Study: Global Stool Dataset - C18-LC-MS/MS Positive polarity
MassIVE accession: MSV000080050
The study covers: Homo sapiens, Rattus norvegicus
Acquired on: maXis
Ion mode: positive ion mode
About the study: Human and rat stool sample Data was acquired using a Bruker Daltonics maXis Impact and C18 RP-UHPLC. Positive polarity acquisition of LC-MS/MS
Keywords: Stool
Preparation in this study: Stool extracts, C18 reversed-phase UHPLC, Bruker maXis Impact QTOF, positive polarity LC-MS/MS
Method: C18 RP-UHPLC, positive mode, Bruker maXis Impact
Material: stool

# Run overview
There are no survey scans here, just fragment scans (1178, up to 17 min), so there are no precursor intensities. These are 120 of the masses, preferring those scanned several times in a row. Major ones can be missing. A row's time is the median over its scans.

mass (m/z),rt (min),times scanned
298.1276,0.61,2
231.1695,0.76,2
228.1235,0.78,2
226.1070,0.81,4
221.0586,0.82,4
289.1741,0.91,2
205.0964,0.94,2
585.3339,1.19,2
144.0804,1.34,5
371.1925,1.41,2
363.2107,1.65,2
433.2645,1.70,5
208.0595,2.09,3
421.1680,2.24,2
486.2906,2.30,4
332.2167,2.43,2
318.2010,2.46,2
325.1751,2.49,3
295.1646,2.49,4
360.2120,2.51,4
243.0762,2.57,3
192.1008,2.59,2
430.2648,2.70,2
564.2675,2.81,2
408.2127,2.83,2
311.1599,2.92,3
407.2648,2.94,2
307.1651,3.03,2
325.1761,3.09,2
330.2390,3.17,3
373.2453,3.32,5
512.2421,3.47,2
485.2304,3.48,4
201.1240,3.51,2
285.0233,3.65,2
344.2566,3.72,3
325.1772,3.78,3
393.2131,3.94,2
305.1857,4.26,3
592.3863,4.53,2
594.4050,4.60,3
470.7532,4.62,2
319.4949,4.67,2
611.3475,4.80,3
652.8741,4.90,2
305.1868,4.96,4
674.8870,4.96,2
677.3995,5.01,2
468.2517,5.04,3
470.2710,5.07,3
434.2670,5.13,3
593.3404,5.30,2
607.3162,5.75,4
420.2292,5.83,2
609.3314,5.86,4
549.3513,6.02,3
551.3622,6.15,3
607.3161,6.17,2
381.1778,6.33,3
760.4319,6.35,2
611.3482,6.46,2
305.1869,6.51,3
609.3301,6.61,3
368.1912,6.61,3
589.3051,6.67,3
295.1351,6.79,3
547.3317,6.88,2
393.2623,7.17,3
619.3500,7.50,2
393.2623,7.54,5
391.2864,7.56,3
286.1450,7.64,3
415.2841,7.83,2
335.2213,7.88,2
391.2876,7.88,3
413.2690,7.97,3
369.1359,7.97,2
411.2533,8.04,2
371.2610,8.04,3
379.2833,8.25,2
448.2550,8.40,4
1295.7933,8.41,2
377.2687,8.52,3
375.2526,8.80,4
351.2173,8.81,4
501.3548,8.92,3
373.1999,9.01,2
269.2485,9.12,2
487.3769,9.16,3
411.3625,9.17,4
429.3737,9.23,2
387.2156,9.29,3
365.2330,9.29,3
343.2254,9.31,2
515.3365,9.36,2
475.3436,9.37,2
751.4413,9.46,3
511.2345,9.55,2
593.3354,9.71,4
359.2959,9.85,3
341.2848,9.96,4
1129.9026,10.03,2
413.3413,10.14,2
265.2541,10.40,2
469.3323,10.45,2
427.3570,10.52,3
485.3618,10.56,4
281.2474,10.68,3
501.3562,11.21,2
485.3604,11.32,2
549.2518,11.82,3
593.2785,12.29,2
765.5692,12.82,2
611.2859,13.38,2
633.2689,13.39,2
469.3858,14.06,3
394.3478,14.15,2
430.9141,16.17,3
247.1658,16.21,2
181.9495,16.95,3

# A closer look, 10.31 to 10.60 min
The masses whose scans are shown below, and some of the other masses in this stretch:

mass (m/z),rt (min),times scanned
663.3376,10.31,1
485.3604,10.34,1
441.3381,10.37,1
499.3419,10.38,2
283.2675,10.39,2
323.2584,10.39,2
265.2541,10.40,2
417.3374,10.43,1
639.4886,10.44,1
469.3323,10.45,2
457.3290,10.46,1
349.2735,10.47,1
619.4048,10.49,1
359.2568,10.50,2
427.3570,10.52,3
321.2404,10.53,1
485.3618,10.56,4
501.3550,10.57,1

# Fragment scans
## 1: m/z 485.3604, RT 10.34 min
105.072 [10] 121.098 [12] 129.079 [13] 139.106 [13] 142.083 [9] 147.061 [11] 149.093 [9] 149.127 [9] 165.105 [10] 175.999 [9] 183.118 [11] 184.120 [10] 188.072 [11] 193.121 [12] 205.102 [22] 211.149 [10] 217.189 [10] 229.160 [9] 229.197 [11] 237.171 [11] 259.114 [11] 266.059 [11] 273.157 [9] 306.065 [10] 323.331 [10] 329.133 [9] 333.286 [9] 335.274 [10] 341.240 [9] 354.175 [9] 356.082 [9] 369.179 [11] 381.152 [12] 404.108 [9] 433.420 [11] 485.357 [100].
Tentative composition C31H49O4+. A better scan would help confirm this.

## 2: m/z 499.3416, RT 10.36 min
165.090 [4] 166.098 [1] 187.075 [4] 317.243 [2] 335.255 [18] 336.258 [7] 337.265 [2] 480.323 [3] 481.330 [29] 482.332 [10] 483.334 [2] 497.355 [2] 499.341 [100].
C29H48NaO5+; most likely C29H48O5 as [M+Na]+. No structure assigned. Confidence 0.96.
Structure candidates for C29H48O5 [M+Na]+, most likely first:
- 20% CC1=C(C)C(=O)C(CCC(C)(O)CCCC(C)CCCC(C)CCCC(C)C(=O)O)=C(C)C1=O
- 14% Cc1c(C)c2c(c(C)c1O)CCC(C)(CCCC(C)CCCC(C)(O)CCCC(C)C(=O)O)O2 (in silico)
- 66% not listed
Assigned peaks:
- 499.341 C29H48NaO5+ (precursor)
- 481.330 C29H46NaO4+ loss of H2O
- 317.243 C19H34NaO2+

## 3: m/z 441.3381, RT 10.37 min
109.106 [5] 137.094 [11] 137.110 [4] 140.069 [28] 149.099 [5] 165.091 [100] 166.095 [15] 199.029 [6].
Tentative composition C29H45O3+. A better scan would help confirm this. Confidence 0.82.
Structure candidates for C29H44O3 [M+H]+, most likely first:
- 33% Vatiquinone, CC(C)=CCCC(C)=CCCC(C)=CCCC(C)(O)CCC1=C(C)C(=O)C(C)=C(C)C1=O
- 4% 13'-hydroxy-alpha-tocotrienol, CC(=CCCC(C)=CCCC(C)=CCCC1(C)CCc2c(C)c(O)c(C)c(C)c2O1)CO
- 63% not listed
Assigned peaks:
- 165.091 C10H13O2+

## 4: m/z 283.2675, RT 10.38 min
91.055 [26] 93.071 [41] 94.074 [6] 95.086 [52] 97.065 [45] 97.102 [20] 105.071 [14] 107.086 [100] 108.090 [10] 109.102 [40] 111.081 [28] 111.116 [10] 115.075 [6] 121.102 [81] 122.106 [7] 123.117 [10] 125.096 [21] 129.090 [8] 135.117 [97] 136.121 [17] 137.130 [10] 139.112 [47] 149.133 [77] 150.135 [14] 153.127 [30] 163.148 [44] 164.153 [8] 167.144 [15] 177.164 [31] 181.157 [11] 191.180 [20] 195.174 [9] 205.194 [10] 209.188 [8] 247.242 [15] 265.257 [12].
Tentative composition C18H35O2+. Another ion of the same compound would help confirm this. Confidence 0.70.
Assigned peaks:
- 247.242 C18H31+ loss of 2 H2O
- 209.188 C14H25O+ loss of C4H10O
- 205.194 C15H25+
- 195.174 C13H23O+ loss of C5H12O
- 181.157 C12H21O+
- 167.144 C11H19O+
- 153.127 C10H17O+
- 149.133 C11H17+
- 139.112 C9H15O+
- 135.117 C10H15+
- 129.090 C7H13O2+
- 125.096 C8H13O+
- 123.117 C9H15+
- 121.102 C9H13+
- 115.075 C6H11O2+
- 111.116 C8H15+
- 111.081 C7H11O+
- 109.102 C8H13+
- 107.086 C8H11+
- 105.071 C8H9+
- 97.102 C7H13+
- 97.065 C6H9O+
- 95.086 C7H11+
- 93.071 C7H9+
- 91.055 C7H7+

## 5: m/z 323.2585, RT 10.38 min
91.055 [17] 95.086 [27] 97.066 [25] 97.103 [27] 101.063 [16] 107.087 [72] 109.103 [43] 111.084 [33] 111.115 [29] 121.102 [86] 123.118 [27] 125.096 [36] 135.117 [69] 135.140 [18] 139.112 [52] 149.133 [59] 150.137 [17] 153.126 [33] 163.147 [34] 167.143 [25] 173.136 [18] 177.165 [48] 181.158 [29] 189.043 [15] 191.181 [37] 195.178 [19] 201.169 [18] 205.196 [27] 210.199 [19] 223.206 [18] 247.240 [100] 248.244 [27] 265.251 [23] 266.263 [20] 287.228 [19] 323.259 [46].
Tentative composition C18H36NaO3+. Confidence 0.75.
Structure candidates for C18H36O3 [M+Na]+, most likely first:
- 24% 18-hydroxyoctadecanoic acid, O=C(O)CCCCCCCCCCCCCCCCCO
- 11% 10(S)-Hydroxyoctadecanoic acid, CCCCCCCCC(O)CCCCCCCCC(=O)O
- 4% 9-hydroxy-octadecanoate, CCCCCCCCCC(O)CCCCCCCC(=O)O
- 4% 11-Hydroxystearic acid, CCCCCCCC(O)CCCCCCCCCC(=O)O
- 57% not listed
Assigned peaks:
- 323.259 C18H36NaO3+ (precursor)
- 205.196 C15H25+
- 177.165 C13H21+
- 167.143 C11H19O+
- 149.133 C11H17+
- 139.112 C9H15O+
- 135.117 C10H15+
- 125.096 C8H13O+
- 123.118 C9H15+
- 121.102 C9H13+
- 107.087 C8H11+
- 97.103 C7H13+
- 97.066 C6H9O+
- 95.086 C7H11+
- 91.055 C7H7+

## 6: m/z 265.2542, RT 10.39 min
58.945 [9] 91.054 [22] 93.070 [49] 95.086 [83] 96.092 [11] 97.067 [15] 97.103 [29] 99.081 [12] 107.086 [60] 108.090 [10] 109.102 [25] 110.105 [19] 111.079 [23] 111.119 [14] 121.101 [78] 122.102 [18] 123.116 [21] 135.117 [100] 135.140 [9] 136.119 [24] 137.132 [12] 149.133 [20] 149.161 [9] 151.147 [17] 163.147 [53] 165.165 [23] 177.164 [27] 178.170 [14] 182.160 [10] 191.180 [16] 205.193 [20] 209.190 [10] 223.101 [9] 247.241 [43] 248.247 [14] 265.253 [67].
The ion is C18H33O+. Confidence 1.00.
Assigned peaks:
- 265.253 C18H33O+ (precursor)
- 247.241 C18H31+ loss of H2O
- 209.190 C14H25O+ loss of C4H8
- 205.193 C15H25+ loss of C3H8O
- 191.180 C14H23+ loss of C4H10O
- 177.164 C13H21+ loss of C5H12O
- 165.165 C12H21+
- 163.147 C12H19+
- 151.147 C11H19+
- 149.133 C11H17+
- 137.132 C10H17+
- 135.117 C10H15+
- 123.116 C9H15+
- 121.101 C9H13+
- 111.079 C7H11O+
- 109.102 C8H13+
- 107.086 C8H11+
- 99.081 C6H11O+
- 95.086 C7H11+
- 93.070 C7H9+
- 91.054 C7H7+

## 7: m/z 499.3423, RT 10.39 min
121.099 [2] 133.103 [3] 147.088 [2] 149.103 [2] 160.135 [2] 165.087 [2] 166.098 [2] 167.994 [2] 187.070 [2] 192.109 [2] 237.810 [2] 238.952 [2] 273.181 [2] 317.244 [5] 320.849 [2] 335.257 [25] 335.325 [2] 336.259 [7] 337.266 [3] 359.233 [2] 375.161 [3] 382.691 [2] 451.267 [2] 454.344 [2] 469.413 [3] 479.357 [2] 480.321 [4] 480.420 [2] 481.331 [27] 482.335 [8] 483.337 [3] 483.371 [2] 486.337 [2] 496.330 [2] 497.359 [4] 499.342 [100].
C29H48NaO5+; most likely C29H48O5 as [M+Na]+. No structure assigned. Confidence 0.92. Class: Prenol lipids.
Structure candidates for C29H48O5 [M+Na]+, most likely first:
- 20% CC1=C(C)C(=O)C(CCC(C)(O)CCCC(C)CCCC(C)CCCC(C)C(=O)O)=C(C)C1=O
- 14% Cc1c(C)c2c(c(C)c1O)CCC(C)(CCCC(C)CCCC(C)(O)CCCC(C)C(=O)O)O2 (in silico)
- 66% not listed
Assigned peaks:
- 499.342 C29H48NaO5+ (precursor)
- 481.331 C29H46NaO4+ loss of H2O
- 273.181 C16H26NaO2+
- 165.087 C8H14NaO2+

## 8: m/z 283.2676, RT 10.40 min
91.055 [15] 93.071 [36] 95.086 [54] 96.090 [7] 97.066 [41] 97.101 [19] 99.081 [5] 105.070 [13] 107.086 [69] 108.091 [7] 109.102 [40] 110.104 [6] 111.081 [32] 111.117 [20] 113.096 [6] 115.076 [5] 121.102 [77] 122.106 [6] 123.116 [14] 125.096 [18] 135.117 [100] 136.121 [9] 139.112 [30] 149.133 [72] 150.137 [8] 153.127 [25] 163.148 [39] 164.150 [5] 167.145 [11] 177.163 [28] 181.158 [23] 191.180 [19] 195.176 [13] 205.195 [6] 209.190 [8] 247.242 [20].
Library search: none. No formula scored well.

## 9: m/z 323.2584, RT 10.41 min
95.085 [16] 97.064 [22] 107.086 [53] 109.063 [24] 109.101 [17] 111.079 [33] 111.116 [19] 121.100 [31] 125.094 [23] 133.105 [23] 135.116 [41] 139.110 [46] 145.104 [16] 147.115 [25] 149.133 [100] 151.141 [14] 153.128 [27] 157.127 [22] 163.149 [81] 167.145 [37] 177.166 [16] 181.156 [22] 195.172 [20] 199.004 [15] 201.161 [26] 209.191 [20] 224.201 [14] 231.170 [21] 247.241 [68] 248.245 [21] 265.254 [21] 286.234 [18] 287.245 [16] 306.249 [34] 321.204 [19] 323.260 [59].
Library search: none. Ranked ion formulas (unconfirmed): C20H35O3+ 0.70. If C20H35O3+: fragment formulas: 265.254 C18H33O+, 247.241 C18H31+, 209.191 C14H25O+, 167.145 C11H19O+, 163.149 C12H19+, 153.128 C10H17O+, 149.133 C11H17+, 139.110 C9H15O+, 135.116 C10H15+, 121.100 C9H13+, 111.116 C8H15+, 111.079 C7H11O+, 109.101 C8H13+, 107.086 C8H11+, 97.064 C6H9O+, 95.085 C7H11+.

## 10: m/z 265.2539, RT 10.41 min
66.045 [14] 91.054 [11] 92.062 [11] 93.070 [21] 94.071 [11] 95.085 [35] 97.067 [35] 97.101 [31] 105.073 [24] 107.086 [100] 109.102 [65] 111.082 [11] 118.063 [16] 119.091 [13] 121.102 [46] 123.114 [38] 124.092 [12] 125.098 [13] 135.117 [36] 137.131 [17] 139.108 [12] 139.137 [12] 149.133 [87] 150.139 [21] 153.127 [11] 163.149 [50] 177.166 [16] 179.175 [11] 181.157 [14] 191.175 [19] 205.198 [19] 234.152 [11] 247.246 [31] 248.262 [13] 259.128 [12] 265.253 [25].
Tentative composition C18H33O+. Confidence 0.80.
Assigned peaks:
- 265.253 C18H33O+ (precursor)
- 181.157 C12H21O+ loss of C6H12
- 177.166 C13H21+ loss of C5H12O
- 163.149 C12H19+
- 153.127 C10H17O+
- 149.133 C11H17+
- 137.131 C10H17+
- 135.117 C10H15+
- 121.102 C9H13+
- 111.082 C7H11O+
- 109.102 C8H13+
- 107.086 C8H11+
- 97.101 C7H13+
- 95.085 C7H11+
- 93.070 C7H9+
- 91.054 C7H7+

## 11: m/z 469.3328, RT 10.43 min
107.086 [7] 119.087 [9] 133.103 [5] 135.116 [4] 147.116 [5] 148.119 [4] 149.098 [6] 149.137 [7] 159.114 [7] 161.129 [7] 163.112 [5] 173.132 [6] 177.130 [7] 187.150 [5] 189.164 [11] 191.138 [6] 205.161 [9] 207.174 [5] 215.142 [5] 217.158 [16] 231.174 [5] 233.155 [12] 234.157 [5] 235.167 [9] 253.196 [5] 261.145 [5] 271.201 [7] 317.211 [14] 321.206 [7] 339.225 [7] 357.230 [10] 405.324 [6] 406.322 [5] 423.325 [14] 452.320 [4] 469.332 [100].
The ion is C30H45O4+. Confidence 0.97.
Assigned peaks:
- 469.332 C30H45O4+ (precursor)
- 423.325 C29H43O2+ loss of CH2O2
- 321.206 C19H29O4+
- 317.211 C20H29O3+
- 253.196 C19H25+
- 233.155 C15H21O2+
- 231.174 C16H23O+
- 217.158 C15H21O+
- 215.142 C15H19O+
- 207.174 C14H23O+
- 189.164 C14H21+
- 187.150 C14H19+
- 173.132 C13H17+
- 163.112 C11H15O+
- 149.098 C10H13O+
- 147.116 C11H15+
- 135.116 C10H15+
- 119.087 C9H11+
- 107.086 C8H11+

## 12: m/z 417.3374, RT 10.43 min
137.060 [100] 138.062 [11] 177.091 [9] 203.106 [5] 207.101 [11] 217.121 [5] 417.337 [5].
Tentative composition C27H45O3+. A better scan would help confirm this. Confidence 0.88.
Assigned peaks:
- 417.337 C27H45O3+ (precursor)
- 217.121 C14H17O2+
- 207.101 C12H15O3+
- 203.106 C13H15O2+
- 177.091 C11H13O2+
- 137.060 C8H9O2+

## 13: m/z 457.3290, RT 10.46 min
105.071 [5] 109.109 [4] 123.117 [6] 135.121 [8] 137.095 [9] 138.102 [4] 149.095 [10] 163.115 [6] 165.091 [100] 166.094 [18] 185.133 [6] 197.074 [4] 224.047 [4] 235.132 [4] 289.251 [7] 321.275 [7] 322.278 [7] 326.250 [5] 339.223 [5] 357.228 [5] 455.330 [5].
Tentative composition C29H45O4+. A better scan would help confirm this. Confidence 0.76.
Assigned peaks:
- 289.251 C20H33O+
- 235.132 C14H19O3+
- 185.133 C14H17+
- 165.091 C10H13O2+
- 149.095 C10H13O+
- 137.095 C9H13O+
- 123.117 C9H15+
- 105.071 C8H9+

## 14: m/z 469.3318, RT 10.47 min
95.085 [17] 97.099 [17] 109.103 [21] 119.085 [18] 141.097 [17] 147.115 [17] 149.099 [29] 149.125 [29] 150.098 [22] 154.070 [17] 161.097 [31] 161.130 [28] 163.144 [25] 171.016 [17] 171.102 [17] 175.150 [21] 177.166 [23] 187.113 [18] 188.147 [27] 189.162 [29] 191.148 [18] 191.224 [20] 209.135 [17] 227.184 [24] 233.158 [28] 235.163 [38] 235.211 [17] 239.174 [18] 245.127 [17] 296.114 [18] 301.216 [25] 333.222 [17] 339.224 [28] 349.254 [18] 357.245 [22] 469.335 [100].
The ion is C30H45O4+. A better scan would help confirm this. Some main peaks are unassigned, so the spectrum may be mixed.

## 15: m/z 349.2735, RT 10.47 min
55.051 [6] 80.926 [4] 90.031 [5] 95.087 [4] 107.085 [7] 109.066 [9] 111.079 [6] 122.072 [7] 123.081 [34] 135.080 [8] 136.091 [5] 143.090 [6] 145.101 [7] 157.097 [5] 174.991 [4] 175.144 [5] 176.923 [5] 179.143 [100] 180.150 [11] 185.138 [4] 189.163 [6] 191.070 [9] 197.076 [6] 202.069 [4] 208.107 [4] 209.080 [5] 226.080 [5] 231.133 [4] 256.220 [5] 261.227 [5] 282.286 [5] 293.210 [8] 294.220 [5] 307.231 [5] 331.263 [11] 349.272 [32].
Tentative composition C22H37O3+. Confidence 0.78.
Structure candidates for C22H36O3 [M+H]+, most likely first:
- 22% CCCC=Cc1oc(CCCCCCCCCCC(=O)O)c(C)c1C
- 11% 12,15-Epoxy-13,14-dimethyleicosa-10,12,14-trienoic acid, CCCCCc1oc(C=CCCCCCCCCC(=O)O)c(C)c1C
- 4% CC1=CC(=O)C(CCC(C)(O)CCC(C)CCCC(C)C)=C(C)C1=O
- 63% not listed
Assigned peaks:
- 349.272 C22H37O3+ (precursor)
- 331.263 C22H35O2+ loss of H2O
- 293.210 C18H29O3+ loss of C4H8
- 189.163 C14H21+
- 179.143 C12H19O+
- 145.101 C11H13+
- 135.080 C9H11O+
- 123.081 C8H11O+
- 111.079 C7H11O+
- 109.066 C7H9O+
- 107.085 C8H11+
- 95.087 C7H11+

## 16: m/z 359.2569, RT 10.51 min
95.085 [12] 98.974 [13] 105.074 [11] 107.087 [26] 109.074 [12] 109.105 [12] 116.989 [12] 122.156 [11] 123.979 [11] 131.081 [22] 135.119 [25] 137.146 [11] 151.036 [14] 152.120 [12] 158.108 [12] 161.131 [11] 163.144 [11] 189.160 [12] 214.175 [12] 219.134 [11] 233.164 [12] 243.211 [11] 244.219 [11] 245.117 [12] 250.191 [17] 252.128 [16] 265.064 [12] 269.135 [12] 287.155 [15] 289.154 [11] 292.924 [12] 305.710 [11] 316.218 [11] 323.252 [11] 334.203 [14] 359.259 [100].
[M+Na]+ of C21H36O3; best candidate, uncertain: Pregnanetriol, CC(O)C1(O)CCC2C3CCC4CC(O)CCC4(C)C3CCC21C. Some main peaks are unassigned, so the spectrum may be mixed.

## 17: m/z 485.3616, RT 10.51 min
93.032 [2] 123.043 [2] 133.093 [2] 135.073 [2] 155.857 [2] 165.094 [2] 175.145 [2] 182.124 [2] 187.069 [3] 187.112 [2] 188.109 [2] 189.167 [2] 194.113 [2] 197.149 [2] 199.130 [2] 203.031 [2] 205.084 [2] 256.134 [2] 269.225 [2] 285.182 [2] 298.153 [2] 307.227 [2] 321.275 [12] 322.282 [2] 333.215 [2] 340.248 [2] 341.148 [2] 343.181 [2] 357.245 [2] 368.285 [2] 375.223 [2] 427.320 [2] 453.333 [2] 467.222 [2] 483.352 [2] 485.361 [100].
Tentative composition C31H49O4+. A better scan would help confirm this.

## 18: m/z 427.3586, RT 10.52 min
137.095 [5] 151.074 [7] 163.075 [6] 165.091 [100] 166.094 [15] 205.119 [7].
C29H47O2+; most likely C29H46O2 as [M+H]+. No structure assigned. Confidence 0.72.
Assigned peaks:
- 165.091 C10H13O2+
- 163.075 C10H11O2+
- 151.074 C9H11O2+
- 137.095 C9H13O+

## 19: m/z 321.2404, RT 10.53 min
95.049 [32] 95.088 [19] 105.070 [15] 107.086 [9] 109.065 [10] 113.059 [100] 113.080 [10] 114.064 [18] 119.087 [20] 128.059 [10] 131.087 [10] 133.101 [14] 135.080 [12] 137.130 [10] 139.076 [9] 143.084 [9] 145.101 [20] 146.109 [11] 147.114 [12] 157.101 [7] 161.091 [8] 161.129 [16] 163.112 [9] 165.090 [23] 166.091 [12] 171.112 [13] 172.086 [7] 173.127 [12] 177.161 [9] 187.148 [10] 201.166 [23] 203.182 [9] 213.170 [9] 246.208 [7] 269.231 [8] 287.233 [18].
Tentative composition C20H33O3+. A better scan would help confirm this. Confidence 0.80.
Assigned peaks:
- 201.166 C15H21+
- 187.148 C14H19+
- 165.090 C10H13O2+
- 163.112 C11H15O+
- 157.101 C12H13+
- 145.101 C11H13+
- 139.076 C8H11O2+
- 135.080 C9H11O+
- 133.101 C10H13+
- 131.087 C10H11+
- 119.087 C9H11+
- 113.059 C6H9O2+
- 109.065 C7H9O+
- 107.086 C8H11+
- 105.070 C8H9+
- 95.049 C6H7O+

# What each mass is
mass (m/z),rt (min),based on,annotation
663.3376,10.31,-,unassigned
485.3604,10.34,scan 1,tentatively C31H49O4+
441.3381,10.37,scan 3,tentatively C29H45O3+
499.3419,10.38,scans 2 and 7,probably C29H48O5 [M+Na]+
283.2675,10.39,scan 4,tentatively C18H35O2+
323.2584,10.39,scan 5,tentatively C18H36NaO3+
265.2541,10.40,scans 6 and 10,C18H33O+
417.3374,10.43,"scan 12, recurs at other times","tentatively C27H45O3+ (perhaps background, or a peak's tail)"
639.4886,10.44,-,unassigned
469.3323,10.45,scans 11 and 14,C30H45O4+
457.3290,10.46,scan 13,tentatively C29H45O4+
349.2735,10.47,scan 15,tentatively C22H37O3+
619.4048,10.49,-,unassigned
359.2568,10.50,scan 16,"tentatively Pregnanetriol, C21H36O3 [M+Na]+ (the spectrum may be mixed)"
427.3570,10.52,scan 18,probably C29H46O2 [M+H]+
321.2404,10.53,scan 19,tentatively C20H33O3+
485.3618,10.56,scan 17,tentatively C31H49O4+
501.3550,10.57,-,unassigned